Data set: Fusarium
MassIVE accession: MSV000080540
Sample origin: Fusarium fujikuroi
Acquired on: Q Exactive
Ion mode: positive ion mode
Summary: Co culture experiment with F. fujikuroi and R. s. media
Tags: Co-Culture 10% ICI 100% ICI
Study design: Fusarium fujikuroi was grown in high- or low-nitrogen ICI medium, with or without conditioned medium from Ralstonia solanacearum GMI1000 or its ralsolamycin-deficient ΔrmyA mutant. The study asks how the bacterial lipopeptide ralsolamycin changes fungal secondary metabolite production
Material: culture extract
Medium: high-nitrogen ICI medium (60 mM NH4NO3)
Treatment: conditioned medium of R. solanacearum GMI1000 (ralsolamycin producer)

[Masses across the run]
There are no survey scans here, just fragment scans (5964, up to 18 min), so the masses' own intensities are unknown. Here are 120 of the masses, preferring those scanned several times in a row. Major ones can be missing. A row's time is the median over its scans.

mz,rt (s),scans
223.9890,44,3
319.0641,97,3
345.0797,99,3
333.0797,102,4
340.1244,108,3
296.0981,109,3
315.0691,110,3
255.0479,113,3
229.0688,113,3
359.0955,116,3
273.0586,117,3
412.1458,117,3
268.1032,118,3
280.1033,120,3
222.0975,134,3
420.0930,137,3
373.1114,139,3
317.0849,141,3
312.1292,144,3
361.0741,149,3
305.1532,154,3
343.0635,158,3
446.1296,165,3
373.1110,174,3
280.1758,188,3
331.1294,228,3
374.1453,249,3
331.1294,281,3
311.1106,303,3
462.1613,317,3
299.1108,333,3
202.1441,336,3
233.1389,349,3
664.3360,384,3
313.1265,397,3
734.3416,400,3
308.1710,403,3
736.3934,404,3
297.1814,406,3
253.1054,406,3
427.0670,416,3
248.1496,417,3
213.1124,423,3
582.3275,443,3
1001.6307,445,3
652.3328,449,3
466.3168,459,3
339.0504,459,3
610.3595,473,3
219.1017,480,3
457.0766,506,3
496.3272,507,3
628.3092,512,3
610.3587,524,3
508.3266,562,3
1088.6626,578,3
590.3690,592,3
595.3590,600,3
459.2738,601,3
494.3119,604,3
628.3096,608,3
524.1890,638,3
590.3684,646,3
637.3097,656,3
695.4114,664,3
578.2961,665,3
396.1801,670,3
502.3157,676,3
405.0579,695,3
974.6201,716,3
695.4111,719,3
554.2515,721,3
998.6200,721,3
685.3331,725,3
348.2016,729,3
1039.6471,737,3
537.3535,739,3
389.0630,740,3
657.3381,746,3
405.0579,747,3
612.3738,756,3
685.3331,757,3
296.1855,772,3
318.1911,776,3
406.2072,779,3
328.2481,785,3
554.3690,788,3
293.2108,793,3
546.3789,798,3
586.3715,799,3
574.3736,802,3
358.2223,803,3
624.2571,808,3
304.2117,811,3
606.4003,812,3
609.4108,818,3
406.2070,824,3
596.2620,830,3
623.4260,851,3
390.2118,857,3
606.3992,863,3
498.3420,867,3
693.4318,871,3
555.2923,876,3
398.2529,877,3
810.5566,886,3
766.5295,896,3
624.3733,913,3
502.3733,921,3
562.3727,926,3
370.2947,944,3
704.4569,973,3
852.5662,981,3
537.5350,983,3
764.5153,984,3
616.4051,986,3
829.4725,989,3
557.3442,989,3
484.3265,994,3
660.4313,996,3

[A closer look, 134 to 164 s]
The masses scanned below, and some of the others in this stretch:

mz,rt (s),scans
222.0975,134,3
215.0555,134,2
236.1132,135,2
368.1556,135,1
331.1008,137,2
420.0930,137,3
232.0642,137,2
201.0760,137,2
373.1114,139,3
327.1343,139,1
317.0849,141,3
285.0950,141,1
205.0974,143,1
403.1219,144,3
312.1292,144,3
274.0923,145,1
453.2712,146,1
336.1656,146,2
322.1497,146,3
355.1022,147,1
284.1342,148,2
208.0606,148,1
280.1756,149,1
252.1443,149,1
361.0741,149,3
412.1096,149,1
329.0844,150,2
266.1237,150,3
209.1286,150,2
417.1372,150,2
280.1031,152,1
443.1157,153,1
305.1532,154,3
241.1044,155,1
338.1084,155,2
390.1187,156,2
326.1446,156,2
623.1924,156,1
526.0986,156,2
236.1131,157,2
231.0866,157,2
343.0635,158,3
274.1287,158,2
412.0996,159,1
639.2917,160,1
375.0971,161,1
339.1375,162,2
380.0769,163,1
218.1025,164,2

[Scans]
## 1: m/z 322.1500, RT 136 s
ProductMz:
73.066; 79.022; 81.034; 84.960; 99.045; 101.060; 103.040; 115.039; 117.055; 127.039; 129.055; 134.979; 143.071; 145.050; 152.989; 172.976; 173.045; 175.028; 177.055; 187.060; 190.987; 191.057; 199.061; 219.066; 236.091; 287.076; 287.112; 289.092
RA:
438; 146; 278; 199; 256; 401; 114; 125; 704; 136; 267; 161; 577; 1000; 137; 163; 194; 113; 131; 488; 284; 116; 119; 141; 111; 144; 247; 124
C13H24NO8+; most likely C13H20O8 as [M+NH4]+. No structure assigned. Confidence 0.78.
Peaks:
  73.066 = C4H9O+
  81.034 = C5H5O+
  99.045 = C5H7O2+
  101.060 = C5H9O2+
  103.040 = C4H7O3+
  115.039 = C5H7O3+
  117.055 = C5H9O3+
  127.039 = C6H7O3+
  129.055 = C6H9O3+
  145.050 = C6H9O4+
  173.045 = C7H9O5+
  175.028 = C9H5NO3+•
  177.055 = C10H9O3+
  187.060 = C8H11O5+
  219.066 = C12H11O4+
  287.112 = C13H19O7+

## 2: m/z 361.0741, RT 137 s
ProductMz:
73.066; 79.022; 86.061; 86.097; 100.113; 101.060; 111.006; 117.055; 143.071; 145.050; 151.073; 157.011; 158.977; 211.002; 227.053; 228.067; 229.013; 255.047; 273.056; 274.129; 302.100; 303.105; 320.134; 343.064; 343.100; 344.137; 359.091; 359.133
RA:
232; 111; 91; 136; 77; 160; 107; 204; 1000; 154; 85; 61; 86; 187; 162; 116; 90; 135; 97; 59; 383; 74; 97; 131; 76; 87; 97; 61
Neutral losses: H2O to 343.064. By mass alone: 117.055 C5H9O3+, 101.060 C5H9O2+, 100.113 C6H14N+, 86.097 C5H12N+, 86.061 C4H8NO+. No formula scored well. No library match.

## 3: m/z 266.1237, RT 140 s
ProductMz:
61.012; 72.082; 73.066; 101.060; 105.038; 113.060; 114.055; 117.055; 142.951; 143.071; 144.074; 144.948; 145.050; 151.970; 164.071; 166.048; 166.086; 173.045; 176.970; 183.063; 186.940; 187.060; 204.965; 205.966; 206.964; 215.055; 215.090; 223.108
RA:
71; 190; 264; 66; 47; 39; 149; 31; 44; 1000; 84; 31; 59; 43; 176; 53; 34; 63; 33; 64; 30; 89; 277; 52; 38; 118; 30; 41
Tentative composition C10H20NO7+. This ion alone may not settle the call. Confidence 0.74.
Peaks:
  72.082 = C4H10N+
  73.066 = C4H9O+
  101.060 = C5H9O2+
  114.055 = C5H8NO2+
  145.050 = C6H9O4+
  164.071 = C9H10NO2+
  173.045 = C7H9O5+
  187.060 = C8H11O5+

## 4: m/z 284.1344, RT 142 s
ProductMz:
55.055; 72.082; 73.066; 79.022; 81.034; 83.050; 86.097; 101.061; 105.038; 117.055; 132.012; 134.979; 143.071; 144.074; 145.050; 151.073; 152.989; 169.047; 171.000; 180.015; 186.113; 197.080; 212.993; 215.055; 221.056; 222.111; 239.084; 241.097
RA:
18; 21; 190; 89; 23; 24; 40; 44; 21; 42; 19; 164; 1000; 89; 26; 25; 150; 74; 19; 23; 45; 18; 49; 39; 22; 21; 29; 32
Ranked ion formulas (unconfirmed): C10H22NO8+, score 0.18. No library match.

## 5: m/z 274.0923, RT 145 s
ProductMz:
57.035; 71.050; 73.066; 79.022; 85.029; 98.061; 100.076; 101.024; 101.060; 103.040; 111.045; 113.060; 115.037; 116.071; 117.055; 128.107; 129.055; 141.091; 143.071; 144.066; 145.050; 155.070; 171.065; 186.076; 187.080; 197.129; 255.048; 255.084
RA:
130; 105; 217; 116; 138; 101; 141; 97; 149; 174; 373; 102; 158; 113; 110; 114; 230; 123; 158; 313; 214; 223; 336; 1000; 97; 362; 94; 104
Neutral losses: C5H7NO3 to 145.050, C6H8O6 to 98.061. By mass alone: 144.066 C6H10NO3+, 141.091 C8H13O2+, 129.055 C6H9O3+, 128.107 C7H14NO+, 117.055 C5H9O3+, 116.071 C5H10NO2+, 113.060 C6H9O2+, 111.045 C6H7O2+, 103.040 C4H7O3+, 101.060 C5H9O2+, 101.024 C4H5O3+, 100.076 C5H10NO+, 98.061 C5H8NO+, 85.029 C4H5O2+. No formula scored well. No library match.

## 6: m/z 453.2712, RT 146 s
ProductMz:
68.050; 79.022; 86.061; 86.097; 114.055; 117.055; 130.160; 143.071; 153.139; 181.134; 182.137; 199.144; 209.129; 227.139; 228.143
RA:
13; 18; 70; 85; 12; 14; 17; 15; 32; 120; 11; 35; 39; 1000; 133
The ion is C22H37N4O6+. Confidence 1.00. Likely class: Carboxylic acids and derivatives.
Peaks:
  86.061 = C4H8NO+
  86.097 = C5H12N+
  181.134 = C10H17N2O+
  227.139 = C11H19N2O3+

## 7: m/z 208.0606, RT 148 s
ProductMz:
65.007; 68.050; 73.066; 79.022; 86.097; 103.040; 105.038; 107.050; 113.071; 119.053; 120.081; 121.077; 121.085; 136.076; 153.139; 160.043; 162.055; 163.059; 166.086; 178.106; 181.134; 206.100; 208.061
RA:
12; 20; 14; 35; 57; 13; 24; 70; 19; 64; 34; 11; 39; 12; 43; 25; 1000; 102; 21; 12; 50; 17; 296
Tentative composition C10H10NO4+. This spectrum alone may not be enough to confirm it. Confidence 0.81.
Ranked candidates for C10H9NO4 [M+H]+:
  O=C1NC(C(=O)O)Cc2ccc(O)cc21 9%
  JS-1, O=C(O)C1Cc2cc(O)c(O)cc2C=N1 3%
  something else 88%
Peaks:
  107.050 = C7H7O+
  162.055 = C9H8NO2+
  208.061 = precursor

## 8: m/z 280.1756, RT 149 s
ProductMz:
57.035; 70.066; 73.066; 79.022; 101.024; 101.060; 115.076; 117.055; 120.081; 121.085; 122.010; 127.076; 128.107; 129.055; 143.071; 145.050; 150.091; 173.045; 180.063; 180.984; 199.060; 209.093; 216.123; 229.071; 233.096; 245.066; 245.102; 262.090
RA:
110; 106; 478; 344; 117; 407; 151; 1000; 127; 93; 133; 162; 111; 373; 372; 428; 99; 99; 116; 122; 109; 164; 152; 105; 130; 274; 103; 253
C12H26NO6+; most likely C12H22O6 as [M+NH4]+. No structure assigned. Confidence 0.92.
Peaks:
  57.035 = C3H5O+
  73.066 = C4H9O+
  101.024 = C4H5O3+
  101.060 = C5H9O2+
  115.076 = C6H11O2+
  117.055 = C5H9O3+
  127.076 = C7H11O2+
  129.055 = C6H9O3+
  145.050 = C6H9O4+
  150.091 = C9H12NO+
  216.123 = C10H18NO4+

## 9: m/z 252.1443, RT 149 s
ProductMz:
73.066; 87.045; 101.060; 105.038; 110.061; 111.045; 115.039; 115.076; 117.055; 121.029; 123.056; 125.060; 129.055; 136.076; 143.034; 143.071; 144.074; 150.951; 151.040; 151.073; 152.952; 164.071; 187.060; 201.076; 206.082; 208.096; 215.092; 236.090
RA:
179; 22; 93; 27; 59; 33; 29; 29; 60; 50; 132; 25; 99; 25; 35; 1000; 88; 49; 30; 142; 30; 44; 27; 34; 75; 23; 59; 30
C10H22NO6+; most likely C10H18O6 as [M+NH4]+. No structure assigned. Confidence 0.91.
Peaks:
  73.066 = C4H9O+
  101.060 = C5H9O2+
  117.055 = C5H9O3+
  121.029 = C7H5O2+
  129.055 = C6H9O3+
  164.071 = C9H10NO2+

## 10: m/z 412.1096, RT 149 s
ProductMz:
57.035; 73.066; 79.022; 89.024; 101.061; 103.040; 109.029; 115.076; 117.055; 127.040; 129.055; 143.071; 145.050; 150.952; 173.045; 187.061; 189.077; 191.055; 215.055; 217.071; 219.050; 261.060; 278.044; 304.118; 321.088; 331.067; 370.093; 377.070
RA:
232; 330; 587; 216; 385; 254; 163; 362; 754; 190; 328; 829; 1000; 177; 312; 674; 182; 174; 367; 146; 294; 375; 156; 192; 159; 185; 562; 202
By mass alone: 129.055 C6H9O3+, 127.040 C6H7O3+, 117.055 C5H9O3+, 115.076 C6H11O2+, 109.029 C6H5O2+, 103.040 C4H7O3+, 101.061 C5H9O2+, 89.024 C3H5O3+. No formula scored well. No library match.

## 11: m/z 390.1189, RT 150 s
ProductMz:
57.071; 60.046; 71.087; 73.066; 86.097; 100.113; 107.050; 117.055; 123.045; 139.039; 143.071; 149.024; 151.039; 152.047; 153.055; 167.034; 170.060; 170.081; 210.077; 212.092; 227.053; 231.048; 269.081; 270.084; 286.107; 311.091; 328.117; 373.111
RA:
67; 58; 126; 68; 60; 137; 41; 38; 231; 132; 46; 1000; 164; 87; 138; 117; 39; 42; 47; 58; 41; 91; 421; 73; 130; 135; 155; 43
Ranked ion formulas (unconfirmed): C19H20NO8+, score 0.68. Under C19H20NO8+: fragments: 311.091 C18H15O5+, 286.107 C16H16NO4+, 269.081 C16H13O4+, 212.092 C10H14NO4+, 210.077 C10H12NO4+, 170.081 C8H12NO3+, 167.034 C8H7O4+, 153.055 C8H9O3+, 151.039 C8H7O3+, 149.024 C8H5O3+, 139.039 C7H7O3+, 123.045 C7H7O2+, 107.050 C7H7O+, 86.097 C5H12N+, 73.066 C4H9O+, 71.087 C5H11+, 60.046 C2H6NO+, 57.071 C4H9+. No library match.

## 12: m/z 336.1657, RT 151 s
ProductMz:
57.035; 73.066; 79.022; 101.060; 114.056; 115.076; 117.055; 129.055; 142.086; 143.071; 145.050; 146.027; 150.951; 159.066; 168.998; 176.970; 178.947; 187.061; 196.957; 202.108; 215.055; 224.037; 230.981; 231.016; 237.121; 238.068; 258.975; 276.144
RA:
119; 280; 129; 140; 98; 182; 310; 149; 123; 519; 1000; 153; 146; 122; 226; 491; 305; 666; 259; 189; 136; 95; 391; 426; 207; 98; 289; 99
Tentative composition C14H26NO8+. Confidence 0.65.
Peaks:
  57.035 = C3H5O+
  73.066 = C4H9O+
  101.060 = C5H9O2+
  115.076 = C6H11O2+
  117.055 = C5H9O3+
  129.055 = C6H9O3+
  145.050 = C6H9O4+
  159.066 = C7H11O4+
  187.061 = C8H11O5+
  202.108 = C9H16NO4+
  276.144 = C12H22NO6+

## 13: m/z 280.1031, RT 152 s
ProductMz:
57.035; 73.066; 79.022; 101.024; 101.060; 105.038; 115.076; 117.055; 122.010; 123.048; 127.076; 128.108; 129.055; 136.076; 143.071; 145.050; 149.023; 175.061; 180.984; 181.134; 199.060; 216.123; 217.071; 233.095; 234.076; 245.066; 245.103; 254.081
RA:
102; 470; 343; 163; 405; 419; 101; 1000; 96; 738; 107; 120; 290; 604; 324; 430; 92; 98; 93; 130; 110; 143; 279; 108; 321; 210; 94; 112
The ion is C10H18NO8+. Confidence 0.98.
Peaks:
  57.035 = C3H5O+
  73.066 = C4H9O+
  101.024 = C4H5O3+
  101.060 = C5H9O2+
  115.076 = C6H11O2+
  117.055 = C5H9O3+
  127.076 = C7H11O2+
  129.055 = C6H9O3+
  145.050 = C6H9O4+
  149.023 = C8H5O3+
  175.061 = C7H11O5+
  199.060 = C9H11O5+
  217.071 = C9H13O6+
  245.066 = C10H13O7+

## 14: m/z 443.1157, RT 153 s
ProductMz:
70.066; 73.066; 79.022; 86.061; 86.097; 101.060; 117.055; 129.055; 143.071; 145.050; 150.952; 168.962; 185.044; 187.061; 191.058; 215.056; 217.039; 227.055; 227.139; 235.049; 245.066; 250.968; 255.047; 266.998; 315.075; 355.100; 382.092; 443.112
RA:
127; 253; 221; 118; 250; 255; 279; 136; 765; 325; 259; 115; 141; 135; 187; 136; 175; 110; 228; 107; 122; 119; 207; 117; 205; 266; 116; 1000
By mass alone: 129.055 C6H9O3+, 117.055 C5H9O3+, 101.060 C5H9O2+, 86.097 C5H12N+. Possible markers: 86.097 (leucine or isoleucine immonium). No formula scored well. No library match.

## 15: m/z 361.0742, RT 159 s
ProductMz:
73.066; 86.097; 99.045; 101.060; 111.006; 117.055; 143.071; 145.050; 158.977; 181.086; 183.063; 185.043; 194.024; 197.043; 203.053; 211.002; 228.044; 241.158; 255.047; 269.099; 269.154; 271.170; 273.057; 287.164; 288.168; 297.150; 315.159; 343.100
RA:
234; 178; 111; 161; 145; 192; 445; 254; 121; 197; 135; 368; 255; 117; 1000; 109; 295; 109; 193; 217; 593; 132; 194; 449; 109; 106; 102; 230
Neutral losses: C6H8O6 to 185.043. By mass alone: 117.055 C5H9O3+, 101.060 C5H9O2+, 99.045 C5H7O2+, 86.097 C5H12N+. Possible markers: 86.097 (leucine or isoleucine immonium). No formula scored well. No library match.

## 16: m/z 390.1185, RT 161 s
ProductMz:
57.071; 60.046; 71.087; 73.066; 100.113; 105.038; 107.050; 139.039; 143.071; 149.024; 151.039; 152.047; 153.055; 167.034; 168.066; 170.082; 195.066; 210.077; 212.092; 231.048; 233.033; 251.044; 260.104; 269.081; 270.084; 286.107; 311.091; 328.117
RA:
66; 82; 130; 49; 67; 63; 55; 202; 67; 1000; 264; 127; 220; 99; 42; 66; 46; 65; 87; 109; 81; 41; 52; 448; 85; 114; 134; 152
Ranked ion formulas (unconfirmed): C19H20NO8+, score 0.90. Under C19H20NO8+: assigned ions: 311.091 C18H15O5+, 286.107 C16H16NO4+, 269.081 C16H13O4+, 212.092 C10H14NO4+, 210.077 C10H12NO4+, 195.066 C10H11O4+, 170.082 C8H12NO3+, 168.066 C8H10NO3+, 167.034 C8H7O4+, 153.055 C8H9O3+, 151.039 C8H7O3+, 149.024 C8H5O3+, 139.039 C7H7O3+, 107.050 C7H7O+, 73.066 C4H9O+, 71.087 C5H11+, 60.046 C2H6NO+, 57.071 C4H9+. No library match.

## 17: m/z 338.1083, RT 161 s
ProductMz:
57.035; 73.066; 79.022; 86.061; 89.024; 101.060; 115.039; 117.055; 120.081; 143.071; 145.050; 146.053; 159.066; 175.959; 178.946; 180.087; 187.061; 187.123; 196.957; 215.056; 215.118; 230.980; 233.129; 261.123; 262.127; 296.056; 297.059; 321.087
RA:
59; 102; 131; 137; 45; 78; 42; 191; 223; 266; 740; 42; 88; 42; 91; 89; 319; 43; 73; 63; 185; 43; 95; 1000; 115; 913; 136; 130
Tentative composition C12H20NO10+. This ion alone may not settle the call. Some main peaks are unassigned, so the spectrum may be mixed.

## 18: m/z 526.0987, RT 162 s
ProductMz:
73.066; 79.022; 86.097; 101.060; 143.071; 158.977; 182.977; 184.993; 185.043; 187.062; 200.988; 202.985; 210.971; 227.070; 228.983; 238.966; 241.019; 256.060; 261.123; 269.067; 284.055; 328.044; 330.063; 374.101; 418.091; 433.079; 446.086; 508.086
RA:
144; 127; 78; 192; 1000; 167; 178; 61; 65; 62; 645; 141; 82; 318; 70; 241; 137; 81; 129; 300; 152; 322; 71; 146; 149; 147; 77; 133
By mass alone: 101.060 C5H9O2+, 86.097 C5H12N+, 73.066 C4H9O+. No formula scored well. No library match.

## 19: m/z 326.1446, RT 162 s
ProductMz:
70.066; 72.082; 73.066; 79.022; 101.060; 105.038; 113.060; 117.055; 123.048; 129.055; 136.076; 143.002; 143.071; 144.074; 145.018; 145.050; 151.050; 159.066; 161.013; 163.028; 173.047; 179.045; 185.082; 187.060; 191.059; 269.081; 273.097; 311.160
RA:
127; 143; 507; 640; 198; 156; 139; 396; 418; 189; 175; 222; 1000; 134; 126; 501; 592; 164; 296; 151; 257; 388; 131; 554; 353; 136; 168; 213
The ion is C12H24NO9+. This ion alone may not settle the call. Confidence 0.92.
Peaks:
  70.066 = C4H8N+
  72.082 = C4H10N+
  73.066 = C4H9O+
  101.060 = C5H9O2+
  113.060 = C6H9O2+
  117.055 = C5H9O3+
  129.055 = C6H9O3+
  136.076 = C8H10NO+
  145.050 = C6H9O4+
  159.066 = C7H11O4+
  163.028 = C8H5NO3+•
  173.047 = C10H7NO2+•
  185.082 = C9H13O4+
  191.059 = C10H9NO3+•
  273.097 = C12H17O7+

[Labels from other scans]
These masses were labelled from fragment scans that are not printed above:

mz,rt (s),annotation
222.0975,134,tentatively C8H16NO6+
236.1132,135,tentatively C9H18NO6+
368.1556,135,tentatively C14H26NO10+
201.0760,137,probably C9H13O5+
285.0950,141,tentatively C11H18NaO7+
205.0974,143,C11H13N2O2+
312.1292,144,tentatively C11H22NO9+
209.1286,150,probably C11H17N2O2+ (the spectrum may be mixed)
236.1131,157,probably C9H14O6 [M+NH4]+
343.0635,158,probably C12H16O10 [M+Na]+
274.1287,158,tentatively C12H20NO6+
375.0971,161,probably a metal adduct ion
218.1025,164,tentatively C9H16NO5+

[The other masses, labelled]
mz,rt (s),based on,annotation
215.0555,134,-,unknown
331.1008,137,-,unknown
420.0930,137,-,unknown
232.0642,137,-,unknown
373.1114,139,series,"probably an ethoxylated polymer, in a series with steps of C2H4O"
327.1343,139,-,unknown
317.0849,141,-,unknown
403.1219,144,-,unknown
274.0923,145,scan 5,unknown
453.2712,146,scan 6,C22H37N4O6+
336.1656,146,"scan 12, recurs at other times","tentatively C14H26NO8+ (perhaps background, or a peak's tail)"
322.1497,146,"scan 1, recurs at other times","probably C13H20O8 [M+NH4]+ (perhaps background, or a peak's tail)"
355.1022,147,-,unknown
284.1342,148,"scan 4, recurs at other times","unknown (perhaps background, or a peak's tail)"
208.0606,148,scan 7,tentatively C10H10NO4+
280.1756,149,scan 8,probably C12H22O6 [M+NH4]+
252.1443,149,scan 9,probably C10H18O6 [M+NH4]+
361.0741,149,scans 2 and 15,unknown
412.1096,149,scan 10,unknown
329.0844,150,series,"probably an ethoxylated polymer, in a series with steps of C2H4O"
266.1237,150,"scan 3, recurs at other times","tentatively C10H20NO7+ (perhaps background, or a peak's tail)"
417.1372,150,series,"probably an ethoxylated polymer, in a series with steps of C2H4O"
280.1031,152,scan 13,C10H18NO8+
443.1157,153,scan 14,unknown
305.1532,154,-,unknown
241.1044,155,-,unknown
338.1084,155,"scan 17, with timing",probably [M+NH4]+ of the molecule that gives 343.0635 (C12H16O10)
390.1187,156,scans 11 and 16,unknown
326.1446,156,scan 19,probably C12H24NO9+
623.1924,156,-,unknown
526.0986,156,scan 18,unknown
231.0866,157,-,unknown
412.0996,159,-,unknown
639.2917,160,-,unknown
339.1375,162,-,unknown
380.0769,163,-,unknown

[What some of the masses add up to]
- At 158 s, 2 masses probably come from one molecule, C12H16O10: 343.0635 [M+Na]+ and 338.1084 [M+NH4]+.